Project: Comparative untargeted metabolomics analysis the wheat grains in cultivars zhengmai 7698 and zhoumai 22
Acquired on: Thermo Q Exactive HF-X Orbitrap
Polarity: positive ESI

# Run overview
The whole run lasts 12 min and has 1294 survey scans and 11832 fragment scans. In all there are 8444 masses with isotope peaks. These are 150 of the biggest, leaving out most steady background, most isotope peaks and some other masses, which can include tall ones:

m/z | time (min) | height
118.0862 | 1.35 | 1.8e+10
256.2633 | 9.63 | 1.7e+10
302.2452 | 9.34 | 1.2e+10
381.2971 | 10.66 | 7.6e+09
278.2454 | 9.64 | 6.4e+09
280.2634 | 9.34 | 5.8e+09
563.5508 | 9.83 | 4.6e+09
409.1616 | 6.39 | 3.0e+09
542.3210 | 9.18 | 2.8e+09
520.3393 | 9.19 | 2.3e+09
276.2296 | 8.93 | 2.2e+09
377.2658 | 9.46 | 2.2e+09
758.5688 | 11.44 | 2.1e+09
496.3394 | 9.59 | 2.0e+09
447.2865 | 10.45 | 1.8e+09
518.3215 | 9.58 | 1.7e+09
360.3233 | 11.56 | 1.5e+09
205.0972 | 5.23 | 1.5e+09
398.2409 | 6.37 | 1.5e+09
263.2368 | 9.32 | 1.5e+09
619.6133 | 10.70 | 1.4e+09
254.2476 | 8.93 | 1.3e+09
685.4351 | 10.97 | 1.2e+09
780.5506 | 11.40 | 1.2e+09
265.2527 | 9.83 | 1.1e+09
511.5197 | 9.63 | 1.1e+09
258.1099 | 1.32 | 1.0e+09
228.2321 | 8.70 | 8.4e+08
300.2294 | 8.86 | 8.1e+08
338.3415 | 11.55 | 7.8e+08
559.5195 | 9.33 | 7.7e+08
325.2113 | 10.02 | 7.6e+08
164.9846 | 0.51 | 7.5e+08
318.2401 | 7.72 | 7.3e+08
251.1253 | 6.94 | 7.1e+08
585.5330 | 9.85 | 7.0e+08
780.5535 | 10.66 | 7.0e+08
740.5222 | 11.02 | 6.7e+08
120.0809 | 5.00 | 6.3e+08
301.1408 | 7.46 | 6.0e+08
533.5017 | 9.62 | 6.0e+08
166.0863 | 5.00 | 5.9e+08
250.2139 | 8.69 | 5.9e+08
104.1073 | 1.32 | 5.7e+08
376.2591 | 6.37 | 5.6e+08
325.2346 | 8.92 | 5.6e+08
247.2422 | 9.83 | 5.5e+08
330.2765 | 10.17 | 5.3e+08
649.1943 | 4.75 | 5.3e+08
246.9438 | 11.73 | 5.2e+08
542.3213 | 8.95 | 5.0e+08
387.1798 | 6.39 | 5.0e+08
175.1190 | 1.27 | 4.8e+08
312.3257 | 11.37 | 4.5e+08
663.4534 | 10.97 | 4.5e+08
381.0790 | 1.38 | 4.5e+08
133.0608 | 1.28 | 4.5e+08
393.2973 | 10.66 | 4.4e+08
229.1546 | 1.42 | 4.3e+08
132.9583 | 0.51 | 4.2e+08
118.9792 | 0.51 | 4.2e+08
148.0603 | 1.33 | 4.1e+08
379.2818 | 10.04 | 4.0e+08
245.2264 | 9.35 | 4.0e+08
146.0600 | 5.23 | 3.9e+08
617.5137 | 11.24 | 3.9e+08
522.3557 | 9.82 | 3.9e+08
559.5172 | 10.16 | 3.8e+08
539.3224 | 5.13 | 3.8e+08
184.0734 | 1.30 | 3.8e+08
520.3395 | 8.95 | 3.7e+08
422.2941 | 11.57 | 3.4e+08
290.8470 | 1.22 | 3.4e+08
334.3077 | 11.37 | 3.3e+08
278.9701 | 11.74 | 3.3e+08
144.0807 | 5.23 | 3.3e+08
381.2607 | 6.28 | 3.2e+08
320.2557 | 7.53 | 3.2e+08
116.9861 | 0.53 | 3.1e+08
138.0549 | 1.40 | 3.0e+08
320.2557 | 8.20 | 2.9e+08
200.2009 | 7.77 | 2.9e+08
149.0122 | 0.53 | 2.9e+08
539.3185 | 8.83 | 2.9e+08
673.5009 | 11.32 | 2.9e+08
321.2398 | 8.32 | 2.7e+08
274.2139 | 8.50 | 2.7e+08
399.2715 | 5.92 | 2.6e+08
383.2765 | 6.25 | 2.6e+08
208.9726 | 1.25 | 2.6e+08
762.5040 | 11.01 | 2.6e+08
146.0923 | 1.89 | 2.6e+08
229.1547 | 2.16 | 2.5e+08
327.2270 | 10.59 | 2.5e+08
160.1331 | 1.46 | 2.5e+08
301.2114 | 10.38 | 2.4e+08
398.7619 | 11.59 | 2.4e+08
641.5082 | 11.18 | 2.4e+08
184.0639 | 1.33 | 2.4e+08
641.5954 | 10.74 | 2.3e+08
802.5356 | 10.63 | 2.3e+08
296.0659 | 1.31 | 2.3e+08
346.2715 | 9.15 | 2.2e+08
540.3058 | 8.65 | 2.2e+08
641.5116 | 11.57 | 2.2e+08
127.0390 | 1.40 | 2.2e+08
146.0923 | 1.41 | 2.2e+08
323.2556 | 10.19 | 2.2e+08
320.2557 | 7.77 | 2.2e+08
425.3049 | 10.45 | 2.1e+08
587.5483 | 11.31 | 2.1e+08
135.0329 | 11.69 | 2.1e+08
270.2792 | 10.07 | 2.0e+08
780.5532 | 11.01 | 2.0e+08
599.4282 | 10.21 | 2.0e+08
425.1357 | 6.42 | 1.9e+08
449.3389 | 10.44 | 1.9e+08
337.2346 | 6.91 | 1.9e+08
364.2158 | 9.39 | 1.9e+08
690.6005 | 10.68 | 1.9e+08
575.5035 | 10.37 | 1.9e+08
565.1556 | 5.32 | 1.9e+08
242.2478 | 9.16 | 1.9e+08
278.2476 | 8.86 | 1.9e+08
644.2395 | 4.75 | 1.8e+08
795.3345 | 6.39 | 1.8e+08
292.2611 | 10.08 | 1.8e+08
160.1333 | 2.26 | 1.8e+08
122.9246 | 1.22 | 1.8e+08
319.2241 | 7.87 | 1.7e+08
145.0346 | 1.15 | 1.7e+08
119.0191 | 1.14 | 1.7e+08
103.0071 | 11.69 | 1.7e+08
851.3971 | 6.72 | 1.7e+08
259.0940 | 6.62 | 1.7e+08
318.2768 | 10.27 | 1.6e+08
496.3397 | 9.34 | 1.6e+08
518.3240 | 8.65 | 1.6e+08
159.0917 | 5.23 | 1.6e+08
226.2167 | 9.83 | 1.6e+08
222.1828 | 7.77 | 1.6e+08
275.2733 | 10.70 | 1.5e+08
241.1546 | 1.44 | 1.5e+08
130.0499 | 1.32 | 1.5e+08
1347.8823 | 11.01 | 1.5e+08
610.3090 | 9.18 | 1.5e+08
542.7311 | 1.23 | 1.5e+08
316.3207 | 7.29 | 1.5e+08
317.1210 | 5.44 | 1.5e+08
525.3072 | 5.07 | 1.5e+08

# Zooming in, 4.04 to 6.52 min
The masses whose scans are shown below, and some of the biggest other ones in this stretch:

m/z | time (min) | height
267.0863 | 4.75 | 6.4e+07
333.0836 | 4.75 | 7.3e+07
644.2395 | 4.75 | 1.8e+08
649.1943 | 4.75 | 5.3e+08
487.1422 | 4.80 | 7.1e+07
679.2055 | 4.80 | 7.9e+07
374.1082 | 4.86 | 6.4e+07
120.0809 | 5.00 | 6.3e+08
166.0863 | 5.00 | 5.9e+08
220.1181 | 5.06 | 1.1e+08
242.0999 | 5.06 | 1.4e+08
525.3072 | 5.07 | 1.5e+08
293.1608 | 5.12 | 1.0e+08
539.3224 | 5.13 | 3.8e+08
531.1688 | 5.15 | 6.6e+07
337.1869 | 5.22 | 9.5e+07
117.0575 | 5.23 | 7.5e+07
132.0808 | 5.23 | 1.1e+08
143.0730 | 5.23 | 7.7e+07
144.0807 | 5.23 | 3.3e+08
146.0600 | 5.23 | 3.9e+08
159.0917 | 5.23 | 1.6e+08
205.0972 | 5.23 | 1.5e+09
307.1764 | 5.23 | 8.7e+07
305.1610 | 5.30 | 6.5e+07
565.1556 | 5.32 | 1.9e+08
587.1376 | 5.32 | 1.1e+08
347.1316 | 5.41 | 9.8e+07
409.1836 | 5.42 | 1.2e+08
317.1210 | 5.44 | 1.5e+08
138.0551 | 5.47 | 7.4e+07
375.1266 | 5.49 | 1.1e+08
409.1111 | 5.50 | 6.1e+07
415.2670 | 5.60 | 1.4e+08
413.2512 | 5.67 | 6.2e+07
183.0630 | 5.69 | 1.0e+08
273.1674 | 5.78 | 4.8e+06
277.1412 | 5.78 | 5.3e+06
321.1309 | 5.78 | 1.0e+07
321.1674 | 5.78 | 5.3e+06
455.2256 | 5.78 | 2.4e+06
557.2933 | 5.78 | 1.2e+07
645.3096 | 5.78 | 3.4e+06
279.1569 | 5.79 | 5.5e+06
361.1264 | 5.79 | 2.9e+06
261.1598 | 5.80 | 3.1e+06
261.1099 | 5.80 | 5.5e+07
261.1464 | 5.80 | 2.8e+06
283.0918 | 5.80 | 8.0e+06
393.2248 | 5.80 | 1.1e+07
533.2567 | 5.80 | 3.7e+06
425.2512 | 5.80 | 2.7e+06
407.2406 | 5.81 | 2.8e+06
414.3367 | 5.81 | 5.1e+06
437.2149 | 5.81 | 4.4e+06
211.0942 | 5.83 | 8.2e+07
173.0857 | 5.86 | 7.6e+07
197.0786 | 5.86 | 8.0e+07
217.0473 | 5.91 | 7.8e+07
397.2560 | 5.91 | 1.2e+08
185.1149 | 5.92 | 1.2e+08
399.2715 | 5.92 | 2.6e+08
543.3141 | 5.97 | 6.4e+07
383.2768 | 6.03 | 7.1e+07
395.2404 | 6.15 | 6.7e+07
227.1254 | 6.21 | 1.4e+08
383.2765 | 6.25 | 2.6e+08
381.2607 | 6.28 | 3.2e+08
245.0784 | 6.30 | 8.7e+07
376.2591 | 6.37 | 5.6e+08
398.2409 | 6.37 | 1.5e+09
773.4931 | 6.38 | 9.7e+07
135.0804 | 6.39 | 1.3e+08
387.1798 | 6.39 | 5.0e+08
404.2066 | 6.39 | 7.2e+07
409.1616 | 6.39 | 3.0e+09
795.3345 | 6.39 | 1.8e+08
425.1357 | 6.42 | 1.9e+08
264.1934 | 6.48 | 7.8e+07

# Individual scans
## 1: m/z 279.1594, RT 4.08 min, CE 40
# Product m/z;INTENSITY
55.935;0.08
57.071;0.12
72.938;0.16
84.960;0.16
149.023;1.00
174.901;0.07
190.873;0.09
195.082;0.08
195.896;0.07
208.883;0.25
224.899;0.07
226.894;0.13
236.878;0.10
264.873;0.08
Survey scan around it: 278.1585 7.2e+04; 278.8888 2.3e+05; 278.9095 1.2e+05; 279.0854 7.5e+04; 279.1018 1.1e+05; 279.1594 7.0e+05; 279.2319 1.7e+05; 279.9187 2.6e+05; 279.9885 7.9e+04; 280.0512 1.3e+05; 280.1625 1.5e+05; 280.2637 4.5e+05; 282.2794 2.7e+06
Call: Ion formula C16H23O4+; adduct and structure open. Class: Benzene and substituted derivatives.
Chance of each structure for C16H22O4 [M+H]+:
Dibutyl phthalate, CCCCOC(=O)c1ccccc1C(=O)OCCCC (0.26)
Diisobutyl phthalate, CC(C)COC(=O)c1ccccc1C(=O)OCC(C)C (0.06)
Octyl hydrogen phthalate, CCCCCCCCOC(=O)c1ccccc1C(=O)O (0.05)
2-Methyl butyl propyl phthalate, CCCOC(=O)c1ccccc1C(=O)OCC(C)CC (0.04)
something else (0.59)
Fragment ions:
195.082 C14H11O+
149.023 C8H5O3+
57.071 C4H9+

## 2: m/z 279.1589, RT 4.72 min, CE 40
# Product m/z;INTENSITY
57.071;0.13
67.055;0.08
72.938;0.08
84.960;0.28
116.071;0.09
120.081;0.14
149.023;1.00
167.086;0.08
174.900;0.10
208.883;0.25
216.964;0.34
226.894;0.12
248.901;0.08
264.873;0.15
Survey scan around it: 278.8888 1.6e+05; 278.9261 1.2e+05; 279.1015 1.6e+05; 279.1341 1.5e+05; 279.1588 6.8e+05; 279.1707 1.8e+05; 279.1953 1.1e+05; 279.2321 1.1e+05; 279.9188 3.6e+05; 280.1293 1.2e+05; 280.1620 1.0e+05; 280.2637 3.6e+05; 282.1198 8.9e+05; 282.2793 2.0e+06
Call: Low-mass fragments fit 120.081 C8H10N+, 116.071 C5H10NO2+, 67.055 C5H7+, 57.071 C4H9+. The spectrum may be mixed.

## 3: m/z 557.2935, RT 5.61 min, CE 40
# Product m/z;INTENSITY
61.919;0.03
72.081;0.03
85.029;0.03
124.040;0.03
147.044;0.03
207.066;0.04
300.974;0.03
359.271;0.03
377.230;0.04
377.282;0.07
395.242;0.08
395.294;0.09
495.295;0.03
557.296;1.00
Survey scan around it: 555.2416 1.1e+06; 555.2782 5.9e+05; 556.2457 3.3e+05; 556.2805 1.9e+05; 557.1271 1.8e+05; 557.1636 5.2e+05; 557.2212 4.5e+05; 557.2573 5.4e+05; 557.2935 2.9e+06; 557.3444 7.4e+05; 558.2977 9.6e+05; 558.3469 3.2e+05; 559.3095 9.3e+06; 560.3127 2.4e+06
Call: Precursor loses C6H10O5 to 395.242, C6H12O6 to 377.230. Low-mass fragments fit 124.040 C6H6NO2+, 85.029 C4H5O2+, 72.081 C4H10N+.

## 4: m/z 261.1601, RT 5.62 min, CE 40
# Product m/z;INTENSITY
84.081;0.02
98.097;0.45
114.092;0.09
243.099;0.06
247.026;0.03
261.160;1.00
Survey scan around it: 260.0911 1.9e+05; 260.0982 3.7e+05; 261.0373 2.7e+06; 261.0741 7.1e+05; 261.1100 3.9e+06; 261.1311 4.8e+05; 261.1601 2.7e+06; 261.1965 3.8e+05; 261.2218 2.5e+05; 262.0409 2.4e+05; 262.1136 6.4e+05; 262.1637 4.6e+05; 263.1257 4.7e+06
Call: Likely formula C15H20N2O2 ([M+H]+, ion C15H21N2O2+).
Fragment ions:
261.160 C15H21N2O2+ (precursor)
114.092 C6H12NO+
98.097 C6H12N+
84.081 C5H10N+

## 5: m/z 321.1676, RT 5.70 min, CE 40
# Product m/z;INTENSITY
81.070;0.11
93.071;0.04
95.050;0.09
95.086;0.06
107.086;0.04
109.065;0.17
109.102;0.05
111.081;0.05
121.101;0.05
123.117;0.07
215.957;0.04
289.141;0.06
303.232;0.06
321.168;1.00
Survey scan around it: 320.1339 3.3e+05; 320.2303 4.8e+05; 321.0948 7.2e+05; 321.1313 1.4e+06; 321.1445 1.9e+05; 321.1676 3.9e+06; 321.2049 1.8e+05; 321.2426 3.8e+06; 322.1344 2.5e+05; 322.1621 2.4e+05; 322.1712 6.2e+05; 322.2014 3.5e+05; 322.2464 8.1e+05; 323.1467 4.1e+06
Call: Likely formula C16H26O5 ([M+Na]+, ion C16H26NaO5+).
Fragment ions:
321.168 C16H26NaO5+ (precursor)
289.141 C15H22NaO4+ (loss of CH4O)
123.117 C9H15+
121.101 C9H13+
111.081 C7H11O+
109.102 C8H13+
109.065 C7H9O+
107.086 C8H11+
95.086 C7H11+
95.050 C6H7O+
93.071 C7H9+
81.070 C6H9+

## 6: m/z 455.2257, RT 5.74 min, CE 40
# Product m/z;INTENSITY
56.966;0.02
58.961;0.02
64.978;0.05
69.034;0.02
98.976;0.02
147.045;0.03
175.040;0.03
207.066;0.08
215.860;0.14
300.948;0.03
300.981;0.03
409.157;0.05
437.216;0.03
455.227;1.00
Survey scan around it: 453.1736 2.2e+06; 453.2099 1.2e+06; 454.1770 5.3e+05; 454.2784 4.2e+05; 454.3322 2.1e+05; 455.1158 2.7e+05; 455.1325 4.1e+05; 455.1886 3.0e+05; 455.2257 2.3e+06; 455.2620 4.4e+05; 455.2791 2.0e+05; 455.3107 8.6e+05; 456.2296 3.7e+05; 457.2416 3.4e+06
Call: Low-mass fragments fit 69.034 C4H5O+. The spectrum may be mixed.

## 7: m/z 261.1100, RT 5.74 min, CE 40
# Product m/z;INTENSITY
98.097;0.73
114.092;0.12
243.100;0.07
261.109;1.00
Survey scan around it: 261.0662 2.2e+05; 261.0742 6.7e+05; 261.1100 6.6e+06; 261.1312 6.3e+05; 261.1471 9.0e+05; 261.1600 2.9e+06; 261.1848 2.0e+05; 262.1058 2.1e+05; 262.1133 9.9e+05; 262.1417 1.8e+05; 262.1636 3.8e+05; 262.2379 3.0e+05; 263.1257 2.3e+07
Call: Precursor loses H2O to 243.100. Low-mass fragments fit 114.092 C6H12NO+, 98.097 C6H12N+.

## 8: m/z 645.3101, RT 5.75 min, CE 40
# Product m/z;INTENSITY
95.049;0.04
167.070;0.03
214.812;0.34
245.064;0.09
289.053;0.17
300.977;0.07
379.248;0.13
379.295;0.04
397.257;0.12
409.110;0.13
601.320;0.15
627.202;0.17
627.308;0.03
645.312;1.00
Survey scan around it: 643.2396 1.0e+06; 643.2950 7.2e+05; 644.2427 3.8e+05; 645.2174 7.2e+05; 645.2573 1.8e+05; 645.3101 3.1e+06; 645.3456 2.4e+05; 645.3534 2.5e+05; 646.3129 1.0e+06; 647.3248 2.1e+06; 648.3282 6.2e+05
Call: Low-mass fragments fit 95.049 C6H7O+.

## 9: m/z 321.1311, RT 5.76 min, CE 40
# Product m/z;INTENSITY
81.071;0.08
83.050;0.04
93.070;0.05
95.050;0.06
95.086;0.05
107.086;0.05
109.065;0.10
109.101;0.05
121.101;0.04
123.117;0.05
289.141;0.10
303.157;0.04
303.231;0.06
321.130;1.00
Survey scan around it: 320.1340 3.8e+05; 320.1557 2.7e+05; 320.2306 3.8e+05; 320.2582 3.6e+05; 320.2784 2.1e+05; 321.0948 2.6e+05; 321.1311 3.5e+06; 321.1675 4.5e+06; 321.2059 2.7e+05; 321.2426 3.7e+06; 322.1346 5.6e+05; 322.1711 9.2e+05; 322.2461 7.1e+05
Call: Likely formula C15H22O6 ([M+Na]+, ion C15H22NaO6+). The spectrum may be mixed.
Fragment ions:
321.130 C15H22NaO6+ (precursor)
123.117 C9H15+
121.101 C9H13+
109.101 C8H13+
109.065 C7H9O+
107.086 C8H11+
95.086 C7H11+
95.050 C6H7O+
93.070 C7H9+
83.050 C5H7O+
81.071 C6H9+

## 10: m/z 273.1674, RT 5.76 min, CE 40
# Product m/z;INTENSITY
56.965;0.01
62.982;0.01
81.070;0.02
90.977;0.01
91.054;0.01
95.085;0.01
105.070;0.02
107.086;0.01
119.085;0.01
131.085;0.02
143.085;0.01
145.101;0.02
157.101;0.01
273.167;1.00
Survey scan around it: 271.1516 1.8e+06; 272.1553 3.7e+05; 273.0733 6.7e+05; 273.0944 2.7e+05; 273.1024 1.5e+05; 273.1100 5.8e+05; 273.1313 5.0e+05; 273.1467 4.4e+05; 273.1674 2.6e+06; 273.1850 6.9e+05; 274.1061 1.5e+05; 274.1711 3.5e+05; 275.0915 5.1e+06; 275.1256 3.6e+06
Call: Best ion formula, uncertain: C18H23O2+. What was isolated is the M+2 isotope of that ion. The spectrum may be mixed.

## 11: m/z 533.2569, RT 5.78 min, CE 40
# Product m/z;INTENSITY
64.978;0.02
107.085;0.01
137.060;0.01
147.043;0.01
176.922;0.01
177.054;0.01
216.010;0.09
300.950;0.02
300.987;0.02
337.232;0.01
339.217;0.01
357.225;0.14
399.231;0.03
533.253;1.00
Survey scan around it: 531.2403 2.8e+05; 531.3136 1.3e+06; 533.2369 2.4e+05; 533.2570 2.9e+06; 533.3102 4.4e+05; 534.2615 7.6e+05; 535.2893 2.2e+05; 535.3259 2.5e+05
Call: Precursor loses C6H8O6 to 357.225. Low-mass fragments fit 107.085 C8H11+. Formula candidates: C23H42N4O6PS+ 0.20.

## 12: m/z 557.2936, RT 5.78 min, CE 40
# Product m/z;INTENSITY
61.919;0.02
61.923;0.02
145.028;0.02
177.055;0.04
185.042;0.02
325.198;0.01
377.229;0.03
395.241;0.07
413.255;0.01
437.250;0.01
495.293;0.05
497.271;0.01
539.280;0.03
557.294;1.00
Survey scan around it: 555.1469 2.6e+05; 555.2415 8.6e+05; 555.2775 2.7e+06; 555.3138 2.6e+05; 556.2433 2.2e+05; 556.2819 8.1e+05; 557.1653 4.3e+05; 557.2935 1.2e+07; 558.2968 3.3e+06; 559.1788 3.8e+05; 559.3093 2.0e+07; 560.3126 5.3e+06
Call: Likely formula C26H46O11 ([M+Na]+, ion C26H46NaO11+).
Fragment ions:
557.294 C26H46NaO11+ (precursor)
497.271 C24H42NaO9+ (loss of C2H4O2)
495.293 C25H44NaO8+ (loss of CH2O3)
413.255 C22H37O7+
395.241 C20H36NaO6+
325.198 C16H30NaO5+
185.042 C6H10NaO5+
177.055 C10H9O3+
145.028 C9H5O2+

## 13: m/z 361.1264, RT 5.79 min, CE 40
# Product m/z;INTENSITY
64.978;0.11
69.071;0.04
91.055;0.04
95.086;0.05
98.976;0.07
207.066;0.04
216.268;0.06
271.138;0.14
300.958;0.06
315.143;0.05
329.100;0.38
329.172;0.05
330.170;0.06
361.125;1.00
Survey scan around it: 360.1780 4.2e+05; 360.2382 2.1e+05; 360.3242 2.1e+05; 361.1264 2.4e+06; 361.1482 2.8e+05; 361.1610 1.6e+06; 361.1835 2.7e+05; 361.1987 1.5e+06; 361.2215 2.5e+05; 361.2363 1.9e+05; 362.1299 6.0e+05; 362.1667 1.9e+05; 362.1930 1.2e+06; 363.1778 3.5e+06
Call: Precursor loses CH4O to 329.100. Low-mass fragments fit 95.086 C7H11+, 91.055 C7H7+, 69.071 C5H9+. The spectrum may be mixed.

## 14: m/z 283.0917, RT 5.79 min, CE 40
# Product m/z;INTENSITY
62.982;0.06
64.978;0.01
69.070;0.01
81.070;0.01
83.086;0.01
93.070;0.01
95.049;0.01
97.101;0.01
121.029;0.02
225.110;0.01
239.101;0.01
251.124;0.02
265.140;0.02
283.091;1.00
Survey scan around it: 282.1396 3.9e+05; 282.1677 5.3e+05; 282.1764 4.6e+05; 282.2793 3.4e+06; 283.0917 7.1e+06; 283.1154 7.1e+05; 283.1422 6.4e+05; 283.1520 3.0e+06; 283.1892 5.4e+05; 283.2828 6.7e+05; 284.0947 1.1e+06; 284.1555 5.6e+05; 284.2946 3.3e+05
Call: Low-mass fragments fit 97.101 C7H13+, 95.049 C6H7O+, 93.070 C7H9+, 83.086 C6H11+, 81.070 C6H9+, 69.070 C5H9+.

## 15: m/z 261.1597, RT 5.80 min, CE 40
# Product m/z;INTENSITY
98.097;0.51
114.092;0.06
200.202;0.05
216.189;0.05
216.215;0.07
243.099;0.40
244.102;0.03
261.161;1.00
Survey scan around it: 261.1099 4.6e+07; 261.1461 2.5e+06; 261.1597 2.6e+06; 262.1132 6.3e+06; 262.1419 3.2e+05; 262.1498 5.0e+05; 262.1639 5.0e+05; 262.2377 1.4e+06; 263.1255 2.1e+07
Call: Low-mass fragments fit 114.092 C6H12NO+, 98.097 C6H12N+. The spectrum may be mixed.

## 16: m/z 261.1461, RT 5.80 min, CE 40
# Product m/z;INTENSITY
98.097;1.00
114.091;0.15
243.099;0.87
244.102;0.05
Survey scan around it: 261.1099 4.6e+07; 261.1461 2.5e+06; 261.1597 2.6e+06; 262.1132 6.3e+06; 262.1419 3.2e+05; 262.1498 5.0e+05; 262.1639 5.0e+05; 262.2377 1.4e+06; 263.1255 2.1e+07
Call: Best ion formula, uncertain: C14H22NaO3+. This ion alone may not settle the call. The spectrum may be mixed.

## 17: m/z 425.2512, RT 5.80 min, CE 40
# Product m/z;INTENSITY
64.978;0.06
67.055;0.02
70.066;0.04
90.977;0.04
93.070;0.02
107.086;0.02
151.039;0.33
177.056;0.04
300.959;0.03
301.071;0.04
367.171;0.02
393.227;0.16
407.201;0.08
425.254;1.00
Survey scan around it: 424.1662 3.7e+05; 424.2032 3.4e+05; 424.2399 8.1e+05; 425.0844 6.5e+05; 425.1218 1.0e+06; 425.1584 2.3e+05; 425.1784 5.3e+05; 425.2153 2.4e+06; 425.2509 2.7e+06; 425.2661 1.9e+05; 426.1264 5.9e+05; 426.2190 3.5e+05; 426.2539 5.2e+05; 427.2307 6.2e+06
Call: Precursor loses CH4O to 393.227. Low-mass fragments fit 107.086 C8H11+, 93.070 C7H9+, 70.066 C4H8N+, 67.055 C5H7+. The spectrum may be mixed.

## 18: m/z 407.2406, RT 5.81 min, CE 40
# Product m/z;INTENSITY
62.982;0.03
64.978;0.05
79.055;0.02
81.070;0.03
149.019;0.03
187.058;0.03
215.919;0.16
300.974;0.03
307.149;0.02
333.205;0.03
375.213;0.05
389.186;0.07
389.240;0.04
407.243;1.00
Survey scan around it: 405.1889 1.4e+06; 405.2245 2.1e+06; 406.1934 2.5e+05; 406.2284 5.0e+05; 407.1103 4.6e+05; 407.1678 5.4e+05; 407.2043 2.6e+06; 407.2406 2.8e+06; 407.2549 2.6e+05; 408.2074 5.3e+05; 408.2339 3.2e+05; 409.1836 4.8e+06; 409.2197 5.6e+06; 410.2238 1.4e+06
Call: Best ion formula, uncertain: C21H36NaO6+. This ion alone may not settle the call. The spectrum may be mixed.

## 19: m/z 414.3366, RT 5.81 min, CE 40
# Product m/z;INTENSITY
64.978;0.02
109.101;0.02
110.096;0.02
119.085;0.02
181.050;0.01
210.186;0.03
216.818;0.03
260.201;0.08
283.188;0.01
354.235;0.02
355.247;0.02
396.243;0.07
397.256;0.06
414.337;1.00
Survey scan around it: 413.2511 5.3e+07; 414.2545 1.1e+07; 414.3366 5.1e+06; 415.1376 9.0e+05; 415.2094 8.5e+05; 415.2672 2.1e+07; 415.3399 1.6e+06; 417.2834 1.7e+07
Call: Best ion formula, uncertain: C27H44NO2+. The spectrum may be mixed.
Fragment ions:
414.337 C27H44NO2+ (precursor)
260.201 C17H26NO+
210.186 C13H24NO+
119.085 C9H11+
110.096 C7H12N+
109.101 C8H13+

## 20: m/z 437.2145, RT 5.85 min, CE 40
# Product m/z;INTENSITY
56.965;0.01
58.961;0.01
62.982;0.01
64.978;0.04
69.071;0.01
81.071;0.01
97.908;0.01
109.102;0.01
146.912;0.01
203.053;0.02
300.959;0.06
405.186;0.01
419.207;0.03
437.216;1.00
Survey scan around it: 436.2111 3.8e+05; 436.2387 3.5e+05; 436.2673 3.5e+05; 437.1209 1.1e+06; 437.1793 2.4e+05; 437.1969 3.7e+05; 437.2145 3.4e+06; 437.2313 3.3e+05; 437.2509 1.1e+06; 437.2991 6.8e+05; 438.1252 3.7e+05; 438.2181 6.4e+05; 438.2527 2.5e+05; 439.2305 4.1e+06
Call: Likely formula C21H34O8 ([M+Na]+, ion C21H34NaO8+). The spectrum may be mixed.

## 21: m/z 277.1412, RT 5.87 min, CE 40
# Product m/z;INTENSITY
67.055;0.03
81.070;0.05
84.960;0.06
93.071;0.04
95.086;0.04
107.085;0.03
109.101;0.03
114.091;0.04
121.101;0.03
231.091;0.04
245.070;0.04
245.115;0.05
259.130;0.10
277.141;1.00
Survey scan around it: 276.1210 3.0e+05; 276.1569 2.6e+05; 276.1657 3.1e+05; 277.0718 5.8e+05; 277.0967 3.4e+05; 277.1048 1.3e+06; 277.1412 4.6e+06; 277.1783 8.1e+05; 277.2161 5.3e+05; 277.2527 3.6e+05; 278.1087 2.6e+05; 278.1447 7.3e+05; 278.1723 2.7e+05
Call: Likely formula C14H22O4 ([M+Na]+, ion C14H22NaO4+).
Fragment ions:
277.141 C14H22NaO4+ (precursor)
259.130 C14H20NaO3+ (loss of H2O)
245.115 C13H18NaO3+ (loss of CH4O)
121.101 C9H13+
109.101 C8H13+
107.085 C8H11+
95.086 C7H11+
93.071 C7H9+
81.070 C6H9+
67.055 C5H7+

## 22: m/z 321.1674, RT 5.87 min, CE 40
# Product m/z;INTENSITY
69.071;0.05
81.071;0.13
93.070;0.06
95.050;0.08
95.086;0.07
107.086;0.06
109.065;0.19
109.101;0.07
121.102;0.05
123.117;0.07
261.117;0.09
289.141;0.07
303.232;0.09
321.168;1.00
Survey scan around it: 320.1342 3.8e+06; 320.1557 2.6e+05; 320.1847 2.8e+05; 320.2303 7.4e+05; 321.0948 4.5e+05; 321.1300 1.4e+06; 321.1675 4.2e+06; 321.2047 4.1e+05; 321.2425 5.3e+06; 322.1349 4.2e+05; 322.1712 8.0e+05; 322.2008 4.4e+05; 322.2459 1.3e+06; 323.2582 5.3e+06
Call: Likely formula C16H26O5 ([M+Na]+, ion C16H26NaO5+).
Fragment ions:
321.168 C16H26NaO5+ (precursor)
289.141 C15H22NaO4+ (loss of CH4O)
123.117 C9H15+
121.102 C9H13+
109.101 C8H13+
109.065 C7H9O+
107.086 C8H11+
95.086 C7H11+
95.050 C6H7O+
93.070 C7H9+
81.071 C6H9+
69.071 C5H9+

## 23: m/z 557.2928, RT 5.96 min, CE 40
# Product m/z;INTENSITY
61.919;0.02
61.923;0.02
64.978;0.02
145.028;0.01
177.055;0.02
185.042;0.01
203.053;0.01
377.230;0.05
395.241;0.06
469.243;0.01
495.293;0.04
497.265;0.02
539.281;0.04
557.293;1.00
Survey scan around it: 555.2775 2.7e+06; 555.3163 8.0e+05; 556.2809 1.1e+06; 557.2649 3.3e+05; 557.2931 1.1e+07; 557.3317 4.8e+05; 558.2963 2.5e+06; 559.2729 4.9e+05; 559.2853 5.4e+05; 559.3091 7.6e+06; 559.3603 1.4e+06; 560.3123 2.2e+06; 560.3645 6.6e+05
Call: Likely formula C26H46O11 ([M+Na]+, ion C26H46NaO11+).
Fragment ions:
557.293 C26H46NaO11+ (precursor)
495.293 C25H44NaO8+ (loss of CH2O3)
395.241 C20H36NaO6+
377.230 C20H34NaO5+
203.053 C6H12NaO6+
185.042 C6H10NaO5+
177.055 C10H9O3+
145.028 C9H5O2+

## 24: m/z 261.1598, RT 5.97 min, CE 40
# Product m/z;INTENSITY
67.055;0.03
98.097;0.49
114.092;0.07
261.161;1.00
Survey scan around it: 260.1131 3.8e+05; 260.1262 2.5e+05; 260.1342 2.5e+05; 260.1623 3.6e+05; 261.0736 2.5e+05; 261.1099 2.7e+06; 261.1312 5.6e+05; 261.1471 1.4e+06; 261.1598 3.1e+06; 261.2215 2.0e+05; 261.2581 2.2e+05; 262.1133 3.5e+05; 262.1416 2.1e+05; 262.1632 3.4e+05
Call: Likely formula C15H20N2O2 ([M+H]+, ion C15H21N2O2+).
Fragment ions:
261.161 C15H21N2O2+ (precursor)
114.092 C6H12NO+
98.097 C6H12N+
67.055 C5H7+

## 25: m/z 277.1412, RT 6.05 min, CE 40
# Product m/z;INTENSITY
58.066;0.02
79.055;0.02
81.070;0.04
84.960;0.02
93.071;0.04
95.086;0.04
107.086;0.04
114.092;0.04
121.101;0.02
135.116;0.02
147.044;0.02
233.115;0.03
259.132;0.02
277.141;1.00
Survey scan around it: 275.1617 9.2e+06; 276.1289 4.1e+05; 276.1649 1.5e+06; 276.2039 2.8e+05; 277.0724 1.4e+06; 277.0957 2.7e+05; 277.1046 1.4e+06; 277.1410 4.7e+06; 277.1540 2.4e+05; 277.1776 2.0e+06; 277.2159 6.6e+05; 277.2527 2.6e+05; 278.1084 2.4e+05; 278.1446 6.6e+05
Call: Likely formula C14H22O4 ([M+Na]+, ion C14H22NaO4+).
Fragment ions:
277.141 C14H22NaO4+ (precursor)
259.132 C14H20NaO3+ (loss of H2O)
233.115 C12H18NaO3+ (loss of C2H4O)
147.044 C9H7O2+
135.116 C10H15+
121.101 C9H13+
107.086 C8H11+
95.086 C7H11+
93.071 C7H9+
81.070 C6H9+
79.055 C6H7+

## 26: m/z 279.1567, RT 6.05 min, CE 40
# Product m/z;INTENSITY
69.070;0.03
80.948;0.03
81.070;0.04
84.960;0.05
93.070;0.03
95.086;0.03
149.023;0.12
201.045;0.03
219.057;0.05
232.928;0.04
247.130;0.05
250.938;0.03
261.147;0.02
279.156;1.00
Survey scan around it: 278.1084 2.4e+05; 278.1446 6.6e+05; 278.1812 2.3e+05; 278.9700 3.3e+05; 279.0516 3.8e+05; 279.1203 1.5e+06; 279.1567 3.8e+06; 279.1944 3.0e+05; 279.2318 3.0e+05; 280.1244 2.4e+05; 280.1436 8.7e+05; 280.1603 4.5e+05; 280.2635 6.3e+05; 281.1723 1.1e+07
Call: Best ion formula, uncertain: C14H24NaO4+. The call may need more than this one scan.

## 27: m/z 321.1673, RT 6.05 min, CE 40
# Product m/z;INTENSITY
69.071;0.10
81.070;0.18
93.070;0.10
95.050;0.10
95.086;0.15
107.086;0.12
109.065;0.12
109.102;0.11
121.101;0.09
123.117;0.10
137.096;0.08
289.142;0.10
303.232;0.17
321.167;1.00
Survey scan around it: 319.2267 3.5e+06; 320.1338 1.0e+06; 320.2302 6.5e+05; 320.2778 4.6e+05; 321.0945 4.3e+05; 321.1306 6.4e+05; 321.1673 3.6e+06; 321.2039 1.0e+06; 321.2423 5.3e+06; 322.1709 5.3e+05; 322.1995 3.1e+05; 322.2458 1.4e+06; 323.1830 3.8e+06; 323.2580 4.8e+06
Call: Likely formula C16H26O5 ([M+Na]+, ion C16H26NaO5+).
Fragment ions:
321.167 C16H26NaO5+ (precursor)
289.142 C15H22NaO4+ (loss of CH4O)
137.096 C9H13O+
123.117 C9H15+
121.101 C9H13+
109.102 C8H13+
109.065 C7H9O+
107.086 C8H11+
95.086 C7H11+
95.050 C6H7O+
93.070 C7H9+
81.070 C6H9+
69.071 C5H9+

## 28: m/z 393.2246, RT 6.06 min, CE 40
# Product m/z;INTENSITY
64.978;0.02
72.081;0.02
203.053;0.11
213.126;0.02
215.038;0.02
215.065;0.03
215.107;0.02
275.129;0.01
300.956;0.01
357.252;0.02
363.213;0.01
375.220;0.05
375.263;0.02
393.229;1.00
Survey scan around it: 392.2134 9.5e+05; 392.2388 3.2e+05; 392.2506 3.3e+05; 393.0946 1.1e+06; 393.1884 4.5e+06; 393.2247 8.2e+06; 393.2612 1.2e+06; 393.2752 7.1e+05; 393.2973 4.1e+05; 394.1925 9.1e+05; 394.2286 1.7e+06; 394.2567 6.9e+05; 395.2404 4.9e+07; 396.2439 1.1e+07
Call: Low-mass fragments fit 72.081 C4H10N+. The spectrum may be mixed.

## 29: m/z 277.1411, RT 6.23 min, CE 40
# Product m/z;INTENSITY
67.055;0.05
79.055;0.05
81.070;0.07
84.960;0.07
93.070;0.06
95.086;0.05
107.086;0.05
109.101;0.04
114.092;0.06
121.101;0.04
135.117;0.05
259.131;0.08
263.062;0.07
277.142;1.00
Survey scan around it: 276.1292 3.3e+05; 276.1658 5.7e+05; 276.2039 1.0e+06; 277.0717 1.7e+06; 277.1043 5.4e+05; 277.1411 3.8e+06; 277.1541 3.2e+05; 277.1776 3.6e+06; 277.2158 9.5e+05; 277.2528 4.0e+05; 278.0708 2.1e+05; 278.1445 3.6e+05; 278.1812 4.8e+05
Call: Likely formula C14H22O4 ([M+Na]+, ion C14H22NaO4+).
Fragment ions:
277.142 C14H22NaO4+ (precursor)
259.131 C14H20NaO3+ (loss of H2O)
135.117 C10H15+
121.101 C9H13+
109.101 C8H13+
107.086 C8H11+
95.086 C7H11+
93.070 C7H9+
81.070 C6H9+
79.055 C6H7+
67.055 C5H7+

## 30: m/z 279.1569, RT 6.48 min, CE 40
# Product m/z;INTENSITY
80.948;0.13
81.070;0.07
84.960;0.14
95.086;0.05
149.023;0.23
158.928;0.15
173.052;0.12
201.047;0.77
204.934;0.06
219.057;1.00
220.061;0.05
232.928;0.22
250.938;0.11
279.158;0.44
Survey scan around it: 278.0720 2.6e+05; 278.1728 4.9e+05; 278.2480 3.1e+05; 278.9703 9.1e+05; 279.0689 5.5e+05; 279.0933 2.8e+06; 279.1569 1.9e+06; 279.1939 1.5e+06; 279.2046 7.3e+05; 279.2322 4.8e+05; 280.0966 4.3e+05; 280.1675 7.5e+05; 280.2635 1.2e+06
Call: Best ion formula, uncertain: C14H24NaO4+. The call may need more than this one scan. The spectrum may be mixed.

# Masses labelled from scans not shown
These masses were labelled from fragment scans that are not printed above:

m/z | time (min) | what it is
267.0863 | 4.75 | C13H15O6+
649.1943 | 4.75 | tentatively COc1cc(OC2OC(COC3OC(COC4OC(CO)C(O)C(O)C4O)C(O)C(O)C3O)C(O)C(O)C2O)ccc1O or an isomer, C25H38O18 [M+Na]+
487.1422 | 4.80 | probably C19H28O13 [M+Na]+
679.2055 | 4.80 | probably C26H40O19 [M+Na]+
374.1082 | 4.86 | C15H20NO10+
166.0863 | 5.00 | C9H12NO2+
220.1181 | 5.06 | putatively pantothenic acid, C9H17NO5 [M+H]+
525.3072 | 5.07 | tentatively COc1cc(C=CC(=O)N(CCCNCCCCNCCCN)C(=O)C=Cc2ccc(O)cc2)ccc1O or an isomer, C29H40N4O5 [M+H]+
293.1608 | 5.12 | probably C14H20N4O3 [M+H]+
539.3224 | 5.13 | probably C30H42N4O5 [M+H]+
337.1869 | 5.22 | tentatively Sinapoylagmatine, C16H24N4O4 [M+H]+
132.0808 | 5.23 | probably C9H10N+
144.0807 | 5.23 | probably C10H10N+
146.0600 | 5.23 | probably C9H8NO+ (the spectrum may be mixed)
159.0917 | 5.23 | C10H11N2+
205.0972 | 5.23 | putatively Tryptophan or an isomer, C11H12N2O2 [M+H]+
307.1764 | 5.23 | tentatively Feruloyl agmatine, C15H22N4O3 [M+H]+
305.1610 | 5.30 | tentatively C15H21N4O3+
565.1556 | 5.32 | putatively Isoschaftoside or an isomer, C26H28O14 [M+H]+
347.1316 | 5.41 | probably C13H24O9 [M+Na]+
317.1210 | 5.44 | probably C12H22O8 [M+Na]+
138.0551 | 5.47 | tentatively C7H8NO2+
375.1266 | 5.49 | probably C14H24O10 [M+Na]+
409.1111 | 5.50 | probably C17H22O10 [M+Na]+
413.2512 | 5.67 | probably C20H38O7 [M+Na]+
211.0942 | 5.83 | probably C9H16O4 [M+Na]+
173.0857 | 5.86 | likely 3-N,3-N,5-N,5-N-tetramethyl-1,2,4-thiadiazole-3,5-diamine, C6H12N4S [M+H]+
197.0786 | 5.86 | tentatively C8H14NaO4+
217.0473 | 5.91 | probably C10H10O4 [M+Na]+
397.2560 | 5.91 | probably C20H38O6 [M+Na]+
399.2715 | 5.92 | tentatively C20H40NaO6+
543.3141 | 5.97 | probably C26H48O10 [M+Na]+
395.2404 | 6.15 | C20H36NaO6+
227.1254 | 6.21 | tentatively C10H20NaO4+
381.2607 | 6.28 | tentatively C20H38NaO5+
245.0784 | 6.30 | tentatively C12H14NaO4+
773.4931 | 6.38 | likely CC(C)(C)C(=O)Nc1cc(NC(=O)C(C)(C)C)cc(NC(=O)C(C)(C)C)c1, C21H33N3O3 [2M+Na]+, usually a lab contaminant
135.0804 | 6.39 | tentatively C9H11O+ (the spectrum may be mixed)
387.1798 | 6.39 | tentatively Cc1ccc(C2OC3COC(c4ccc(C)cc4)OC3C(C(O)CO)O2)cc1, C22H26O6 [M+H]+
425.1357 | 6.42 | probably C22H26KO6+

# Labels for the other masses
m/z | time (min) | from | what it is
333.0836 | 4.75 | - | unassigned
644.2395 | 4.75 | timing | probably [M+NH4]+ of the molecule that gives 649.1943 (C25H38O18)
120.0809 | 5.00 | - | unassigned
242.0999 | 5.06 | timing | probably [M+Na]+ of the molecule that gives 220.1181 (putatively pantothenic acid)
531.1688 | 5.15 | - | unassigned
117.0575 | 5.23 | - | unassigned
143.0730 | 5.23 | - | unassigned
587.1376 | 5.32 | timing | probably [M+Na]+ of the molecule that gives 565.1556 (putatively Isoschaftoside or an isomer)
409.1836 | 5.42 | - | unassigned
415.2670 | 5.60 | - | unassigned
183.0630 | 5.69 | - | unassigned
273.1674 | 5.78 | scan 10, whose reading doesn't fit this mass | unassigned
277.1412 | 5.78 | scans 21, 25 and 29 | probably C14H22O4 [M+Na]+
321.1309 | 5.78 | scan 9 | probably C15H22O6 [M+Na]+ (the spectrum may be mixed)
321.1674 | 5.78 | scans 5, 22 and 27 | probably C16H26O5 [M+Na]+
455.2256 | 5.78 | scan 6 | unassigned
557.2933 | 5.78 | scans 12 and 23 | probably C26H46O11 [M+Na]+
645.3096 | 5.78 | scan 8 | unassigned
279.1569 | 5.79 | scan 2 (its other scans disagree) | unassigned
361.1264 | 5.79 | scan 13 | unassigned
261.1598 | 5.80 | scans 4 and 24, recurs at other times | probably C15H20N2O2 [M+H]+ (perhaps background, or a peak's tail)
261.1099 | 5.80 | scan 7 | unassigned
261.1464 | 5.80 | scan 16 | tentatively C14H22NaO3+ (the spectrum may be mixed)
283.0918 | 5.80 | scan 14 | unassigned
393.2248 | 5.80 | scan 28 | unassigned
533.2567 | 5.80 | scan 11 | unassigned
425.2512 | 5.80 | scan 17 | unassigned
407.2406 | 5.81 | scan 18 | tentatively C21H36NaO6+ (the spectrum may be mixed)
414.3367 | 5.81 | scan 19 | tentatively C27H44NO2+ (the spectrum may be mixed)
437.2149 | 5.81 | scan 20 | probably C21H34O8 [M+Na]+ (the spectrum may be mixed)
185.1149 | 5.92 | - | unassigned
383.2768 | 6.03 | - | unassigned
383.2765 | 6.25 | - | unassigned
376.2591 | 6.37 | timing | probably [M+H]+ of the molecule that gives 773.4931 (C21H33N3O3), usually a lab contaminant
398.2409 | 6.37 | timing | probably [M+Na]+ of the molecule that gives 773.4931 (C21H33N3O3), usually a lab contaminant
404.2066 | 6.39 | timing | probably [M+NH4]+ of the molecule that gives 387.1798 (C22H26O6)
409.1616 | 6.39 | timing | probably [M+Na]+ of the molecule that gives 387.1798 (C22H26O6)
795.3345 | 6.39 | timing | probably [2M+Na]+ of the molecule that gives 387.1798 (C22H26O6)
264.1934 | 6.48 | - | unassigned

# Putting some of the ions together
- At 4.75 min, 2 masses probably come from one molecule, tentatively COc1cc(OC2OC(COC3OC(COC4OC(CO)C(O)C(O)C4O)C(O)C(O)C3O)C(O)C(O)C2O)ccc1O or an isomer (C25H38O18): 649.1943 [M+Na]+ and 644.2395 [M+NH4]+.
- At 5.06 min, 2 masses probably come from one molecule, putatively pantothenic acid (C9H17NO5): 220.1181 [M+H]+ and 242.0999 [M+Na]+.
- At 5.32 min, 2 masses probably come from one molecule, putatively Isoschaftoside or an isomer (C26H28O14): 565.1556 [M+H]+ and 587.1376 [M+Na]+.
- At 6.38 min, 3 masses probably come from one molecule, likely CC(C)(C)C(=O)Nc1cc(NC(=O)C(C)(C)C)cc(NC(=O)C(C)(C)C)c1 (C21H33N3O3), usually a lab contaminant: 773.4931 [2M+Na]+, 376.2591 [M+H]+ and 398.2409 [M+Na]+.
- At 6.39 min, 4 masses probably come from one molecule, tentatively Cc1ccc(C2OC3COC(c4ccc(C)cc4)OC3C(C(O)CO)O2)cc1 (C22H26O6): 387.1798 [M+H]+, 409.1616 [M+Na]+, 404.2066 [M+NH4]+ and 795.3345 [2M+Na]+.